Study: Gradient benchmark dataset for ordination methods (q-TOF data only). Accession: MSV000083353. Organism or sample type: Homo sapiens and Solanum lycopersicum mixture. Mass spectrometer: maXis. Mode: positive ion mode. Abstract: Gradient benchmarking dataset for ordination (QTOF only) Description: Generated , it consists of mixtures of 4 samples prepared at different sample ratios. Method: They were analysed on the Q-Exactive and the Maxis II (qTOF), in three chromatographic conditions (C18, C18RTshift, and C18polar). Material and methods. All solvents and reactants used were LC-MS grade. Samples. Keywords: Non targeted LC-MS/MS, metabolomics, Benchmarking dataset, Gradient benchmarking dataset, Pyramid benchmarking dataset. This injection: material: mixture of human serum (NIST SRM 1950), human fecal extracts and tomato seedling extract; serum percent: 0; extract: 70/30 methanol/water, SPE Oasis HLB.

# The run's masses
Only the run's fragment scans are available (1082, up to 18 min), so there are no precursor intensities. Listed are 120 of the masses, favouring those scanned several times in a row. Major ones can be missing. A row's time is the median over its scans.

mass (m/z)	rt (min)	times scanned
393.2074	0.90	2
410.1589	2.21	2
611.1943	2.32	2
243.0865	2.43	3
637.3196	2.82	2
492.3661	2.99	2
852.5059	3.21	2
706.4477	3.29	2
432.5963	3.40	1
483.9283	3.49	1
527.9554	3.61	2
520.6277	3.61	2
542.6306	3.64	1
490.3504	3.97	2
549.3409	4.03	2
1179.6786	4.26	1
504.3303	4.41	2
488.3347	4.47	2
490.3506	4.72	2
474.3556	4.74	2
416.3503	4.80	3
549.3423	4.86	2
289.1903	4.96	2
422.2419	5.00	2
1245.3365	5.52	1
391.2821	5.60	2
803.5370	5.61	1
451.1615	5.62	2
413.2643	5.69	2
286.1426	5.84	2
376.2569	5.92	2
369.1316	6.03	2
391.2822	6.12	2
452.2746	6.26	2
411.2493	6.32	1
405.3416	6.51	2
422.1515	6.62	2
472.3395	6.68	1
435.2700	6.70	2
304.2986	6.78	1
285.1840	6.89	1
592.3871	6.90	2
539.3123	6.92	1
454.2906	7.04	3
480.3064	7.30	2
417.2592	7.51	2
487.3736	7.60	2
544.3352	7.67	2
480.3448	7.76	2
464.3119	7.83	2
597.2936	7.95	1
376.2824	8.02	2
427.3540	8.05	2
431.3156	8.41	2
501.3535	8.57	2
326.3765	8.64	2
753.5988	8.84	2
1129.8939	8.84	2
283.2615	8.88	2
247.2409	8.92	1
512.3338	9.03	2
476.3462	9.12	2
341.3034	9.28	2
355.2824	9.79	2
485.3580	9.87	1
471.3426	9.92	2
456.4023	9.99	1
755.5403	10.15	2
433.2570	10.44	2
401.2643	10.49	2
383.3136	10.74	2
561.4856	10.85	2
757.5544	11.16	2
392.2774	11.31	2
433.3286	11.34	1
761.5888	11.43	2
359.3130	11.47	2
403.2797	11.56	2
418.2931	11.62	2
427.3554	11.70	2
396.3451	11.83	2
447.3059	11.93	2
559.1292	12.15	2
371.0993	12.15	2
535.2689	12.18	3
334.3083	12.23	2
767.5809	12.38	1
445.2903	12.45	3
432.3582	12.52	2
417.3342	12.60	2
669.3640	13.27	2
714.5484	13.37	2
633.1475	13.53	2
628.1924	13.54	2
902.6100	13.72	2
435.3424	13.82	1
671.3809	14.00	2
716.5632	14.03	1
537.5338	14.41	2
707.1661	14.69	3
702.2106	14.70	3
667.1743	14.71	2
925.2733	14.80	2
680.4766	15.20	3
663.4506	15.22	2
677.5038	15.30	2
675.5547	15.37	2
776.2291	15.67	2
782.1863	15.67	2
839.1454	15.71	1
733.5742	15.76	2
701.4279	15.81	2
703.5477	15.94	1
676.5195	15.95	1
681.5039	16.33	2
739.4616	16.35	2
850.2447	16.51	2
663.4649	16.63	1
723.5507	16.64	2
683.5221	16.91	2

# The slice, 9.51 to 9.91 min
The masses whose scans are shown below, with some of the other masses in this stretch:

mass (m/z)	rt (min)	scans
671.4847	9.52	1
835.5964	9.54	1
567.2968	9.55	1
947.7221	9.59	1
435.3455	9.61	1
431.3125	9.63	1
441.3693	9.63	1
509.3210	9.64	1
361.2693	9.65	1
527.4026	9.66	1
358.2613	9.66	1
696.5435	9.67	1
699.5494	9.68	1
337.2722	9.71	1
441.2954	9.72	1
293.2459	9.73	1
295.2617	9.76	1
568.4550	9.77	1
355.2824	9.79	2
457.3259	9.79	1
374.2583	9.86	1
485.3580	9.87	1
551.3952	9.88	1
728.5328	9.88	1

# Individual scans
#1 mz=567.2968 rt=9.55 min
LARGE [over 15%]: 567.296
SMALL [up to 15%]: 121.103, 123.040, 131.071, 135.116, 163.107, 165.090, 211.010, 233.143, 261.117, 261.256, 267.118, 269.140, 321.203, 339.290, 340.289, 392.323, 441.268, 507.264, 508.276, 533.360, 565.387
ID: Fragments with one fitting formula: 163.107 C6H15N2O3+, 135.116 C10H15+, 131.071 C6H11O3+.

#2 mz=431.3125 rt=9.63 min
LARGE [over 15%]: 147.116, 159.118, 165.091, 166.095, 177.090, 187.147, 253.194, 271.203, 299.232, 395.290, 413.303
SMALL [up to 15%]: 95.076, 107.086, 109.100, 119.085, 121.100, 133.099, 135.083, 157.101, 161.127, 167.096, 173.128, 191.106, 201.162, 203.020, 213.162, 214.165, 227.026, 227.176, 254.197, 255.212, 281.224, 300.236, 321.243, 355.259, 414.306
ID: Precursor loses H2O to 413.303. The ion is C27H43O4+. This scan alone may not settle the call.

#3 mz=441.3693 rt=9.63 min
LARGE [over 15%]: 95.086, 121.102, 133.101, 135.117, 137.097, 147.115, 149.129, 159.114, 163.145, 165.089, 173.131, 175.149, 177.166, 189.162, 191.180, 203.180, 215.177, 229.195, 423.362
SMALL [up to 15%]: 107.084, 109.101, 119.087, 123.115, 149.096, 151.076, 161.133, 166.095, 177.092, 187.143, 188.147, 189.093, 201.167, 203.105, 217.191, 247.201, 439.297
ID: Precursor loses H2O to 423.362. Fragment formulas: 423.362 C30H47O+, 203.180 C15H23+, 175.149 C13H19+, 133.101 C10H13+, 121.102 C9H13+, 95.086 C7H11+. The ion is C30H49O2+.

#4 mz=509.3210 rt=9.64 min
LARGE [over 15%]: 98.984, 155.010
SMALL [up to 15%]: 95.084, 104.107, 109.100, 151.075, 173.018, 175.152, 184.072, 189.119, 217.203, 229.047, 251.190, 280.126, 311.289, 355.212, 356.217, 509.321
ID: A weak lead: LPG O-19:2, C25H49O8P, [M+H]+. This scan alone may not settle the call.

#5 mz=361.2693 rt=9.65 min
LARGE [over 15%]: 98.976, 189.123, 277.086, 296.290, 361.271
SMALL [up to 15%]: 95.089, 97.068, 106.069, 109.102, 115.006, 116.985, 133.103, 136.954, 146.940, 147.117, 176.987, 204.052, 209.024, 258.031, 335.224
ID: The ion is C21H38NaO3+. This ion alone may not settle the call. Much of the strong signal is not assigned to this ion.

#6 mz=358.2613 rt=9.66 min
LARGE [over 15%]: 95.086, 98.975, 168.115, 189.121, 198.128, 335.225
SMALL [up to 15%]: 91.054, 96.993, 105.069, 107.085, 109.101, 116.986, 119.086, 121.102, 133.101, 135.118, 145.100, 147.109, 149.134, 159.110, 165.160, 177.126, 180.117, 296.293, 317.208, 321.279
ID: Fragments with one fitting formula: 133.101 C10H13+, 119.086 C9H11+, 109.101 C8H13+, 95.086 C7H11+, 91.054 C7H7+.

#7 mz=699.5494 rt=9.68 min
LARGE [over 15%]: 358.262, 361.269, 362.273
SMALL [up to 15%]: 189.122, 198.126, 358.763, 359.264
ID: Tentative composition C42H76NaO6+.

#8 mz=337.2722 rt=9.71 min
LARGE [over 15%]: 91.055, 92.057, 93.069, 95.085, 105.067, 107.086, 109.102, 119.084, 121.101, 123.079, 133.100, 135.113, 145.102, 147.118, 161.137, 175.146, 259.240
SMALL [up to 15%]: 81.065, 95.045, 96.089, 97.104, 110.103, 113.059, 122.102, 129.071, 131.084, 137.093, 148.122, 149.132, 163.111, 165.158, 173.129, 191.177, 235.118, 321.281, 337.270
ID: Fragment formulas: 121.101 C9H13+, 107.086 C8H11+, 95.085 C7H11+, 91.055 C7H7+. Tentatively Pregnanetriol, CC(O)C1(O)CCC2C3CCC4CC(O)CCC4(C)C3CCC21C (C21H36O3, [M+H]+).
Possible structures for C21H36O3 [M+H]+ (probability):
Pregnanetriol, CC(O)C1(O)CCC2C3CCC4CC(O)CCC4(C)C3CCC21C, p=58%
COC1(OC)CCC2(C)C(CCC3C2CCC2(C)CCCC32O)C1, p=5%
COCC12CCC(C)(O)CC1CCC1C3CCC(O)C3(C)CCC12, p=5%
COCC12CCC(O)CC1CCC1C3CCC(OC)C3(C)CCC12, p=5%
other, p=27%

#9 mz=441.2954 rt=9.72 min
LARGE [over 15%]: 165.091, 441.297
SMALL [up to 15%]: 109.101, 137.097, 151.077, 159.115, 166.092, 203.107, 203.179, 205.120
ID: Tentative composition C26H42NaO4+. This scan alone may not settle the call.
Possible structures for C26H42O4 [M+Na]+ (probability):
11'-Carboxy-alpha-chromanol, Cc1c(C)c2c(c(C)c1O)CCC(C)(CCCC(C)CCCC(C)CCC(=O)O)O2, p=29%
other, p=71%

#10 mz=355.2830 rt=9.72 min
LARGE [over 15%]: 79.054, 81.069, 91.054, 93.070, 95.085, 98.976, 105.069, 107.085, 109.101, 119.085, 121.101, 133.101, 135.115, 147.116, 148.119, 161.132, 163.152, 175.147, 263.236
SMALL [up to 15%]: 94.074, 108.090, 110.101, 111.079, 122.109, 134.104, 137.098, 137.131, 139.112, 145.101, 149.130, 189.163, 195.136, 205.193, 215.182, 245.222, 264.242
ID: Peaks explained: 121.101 C9H13+, 119.085 C9H11+, 109.101 C8H13+, 107.085 C8H11+, 95.085 C7H11+, 91.054 C7H7+. Likely formula C21H38O4 ([M+H]+, ion C21H39O4+).

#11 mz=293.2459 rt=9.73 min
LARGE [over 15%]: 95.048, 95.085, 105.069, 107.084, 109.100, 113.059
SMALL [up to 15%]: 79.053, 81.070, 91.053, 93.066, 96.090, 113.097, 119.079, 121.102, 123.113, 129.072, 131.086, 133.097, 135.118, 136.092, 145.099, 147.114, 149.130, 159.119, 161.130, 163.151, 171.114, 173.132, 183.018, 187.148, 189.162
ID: Formula candidates: C19H33O2+ 0.51. If right, neutral C19H32O2, [M+H]+. If C19H33O2+: assigned ions: 131.086 C10H11+, 113.059 C6H9O2+, 105.069 C8H9+, 95.085 C7H11+, 81.070 C6H9+, 79.053 C6H7+.

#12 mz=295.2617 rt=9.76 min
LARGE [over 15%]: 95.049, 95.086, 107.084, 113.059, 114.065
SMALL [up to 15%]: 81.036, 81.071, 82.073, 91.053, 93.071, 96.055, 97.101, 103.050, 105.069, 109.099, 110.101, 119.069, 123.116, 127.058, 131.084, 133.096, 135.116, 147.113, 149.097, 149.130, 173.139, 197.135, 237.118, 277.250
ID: Likely formula C19H34O2 ([M+H]+, ion C19H35O2+). This scan alone may not settle the call.
Possible structures for C19H34O2 [M+H]+ (probability):
butan-2-yl (2E,4E)-3,7,11-trimethyldodeca-2,4-dienoate, CCC(C)OC(=O)C=C(C)C=CCC(C)CCCC(C)C, p=13%
tridecyl (2E,4E)-hexa-2,4-dienoate, CC=CC=CC(=O)OCCCCCCCCCCCCC, p=7%
2-methylpropyl (2E,4E)-3,7,11-trimethyldodeca-2,4-dienoate, CC(C=CCC(C)CCCC(C)C)=CC(=O)OCC(C)C, p=6%
tridecan-7-yl hexa-2,4-dienoate, CC=CC=CC(=O)OC(CCCCCC)CCCCCC, p=5%
other, p=69%

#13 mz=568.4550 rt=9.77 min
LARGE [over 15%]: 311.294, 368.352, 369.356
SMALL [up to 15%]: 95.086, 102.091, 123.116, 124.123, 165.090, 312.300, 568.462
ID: Likely formula C33H61NO6 ([M+H]+, ion C33H62NO6+).
Possible structures for C33H61NO6 [M+H]+ (probability):
CCCCCCCCCCCCCCCCCC(=O)OCCN1C(C)(C)CC(OC(=O)CCC(=O)O)CC1(C)C (in silico), p=21%
other, p=79%

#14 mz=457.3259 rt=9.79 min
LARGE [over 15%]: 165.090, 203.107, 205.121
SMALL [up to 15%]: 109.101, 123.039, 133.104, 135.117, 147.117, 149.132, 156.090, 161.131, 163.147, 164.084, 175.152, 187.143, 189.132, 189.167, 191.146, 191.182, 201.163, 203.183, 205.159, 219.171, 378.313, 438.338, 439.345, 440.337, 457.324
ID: Fragments with one fitting formula: 163.147 C12H19+, 149.132 C11H17+, 147.117 C11H15+, 135.117 C10H15+, 109.101 C8H13+. Formula candidates: C24H45N2O6+ 0.17.

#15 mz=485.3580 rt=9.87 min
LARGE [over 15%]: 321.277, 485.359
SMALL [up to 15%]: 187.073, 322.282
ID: Likely formula C29H50O4 ([M+Na]+, ion C29H50NaO4+). This ion alone may not settle the call.

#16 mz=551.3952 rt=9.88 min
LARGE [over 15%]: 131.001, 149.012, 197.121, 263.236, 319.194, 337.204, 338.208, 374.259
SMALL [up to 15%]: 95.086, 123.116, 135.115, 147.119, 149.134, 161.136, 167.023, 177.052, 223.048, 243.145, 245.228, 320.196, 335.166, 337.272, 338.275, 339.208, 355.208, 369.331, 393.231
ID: Fragments with one fitting formula: 123.116 C9H15+, 95.086 C7H11+.

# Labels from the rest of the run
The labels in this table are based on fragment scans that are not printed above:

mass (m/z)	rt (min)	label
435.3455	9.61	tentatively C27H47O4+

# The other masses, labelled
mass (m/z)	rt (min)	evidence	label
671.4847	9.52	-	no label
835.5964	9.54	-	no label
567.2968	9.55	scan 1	no label
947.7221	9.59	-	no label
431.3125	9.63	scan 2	probably C27H43O4+
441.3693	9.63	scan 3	probably C30H49O2+
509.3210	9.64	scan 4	tentatively LPG O-19:2, C25H49O8P [M+H]+
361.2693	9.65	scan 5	probably C21H38NaO3+ (the spectrum may be mixed)
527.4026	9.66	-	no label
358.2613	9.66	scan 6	no label
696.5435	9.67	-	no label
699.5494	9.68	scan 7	tentatively C42H76NaO6+
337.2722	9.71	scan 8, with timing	tentatively Pregnanetriol, C21H36O3 [M+H]+, though it may just be [M+H-H2O]+ of the molecule that gives 355.2824 (C21H38O4)
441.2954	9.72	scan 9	tentatively C26H42NaO4+
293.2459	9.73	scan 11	no label
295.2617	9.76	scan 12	probably C19H34O2 [M+H]+
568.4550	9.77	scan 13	probably C33H61NO6 [M+H]+
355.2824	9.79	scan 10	probably C21H38O4 [M+H]+
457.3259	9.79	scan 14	no label
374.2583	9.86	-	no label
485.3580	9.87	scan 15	probably C29H50O4 [M+Na]+
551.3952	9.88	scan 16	no label
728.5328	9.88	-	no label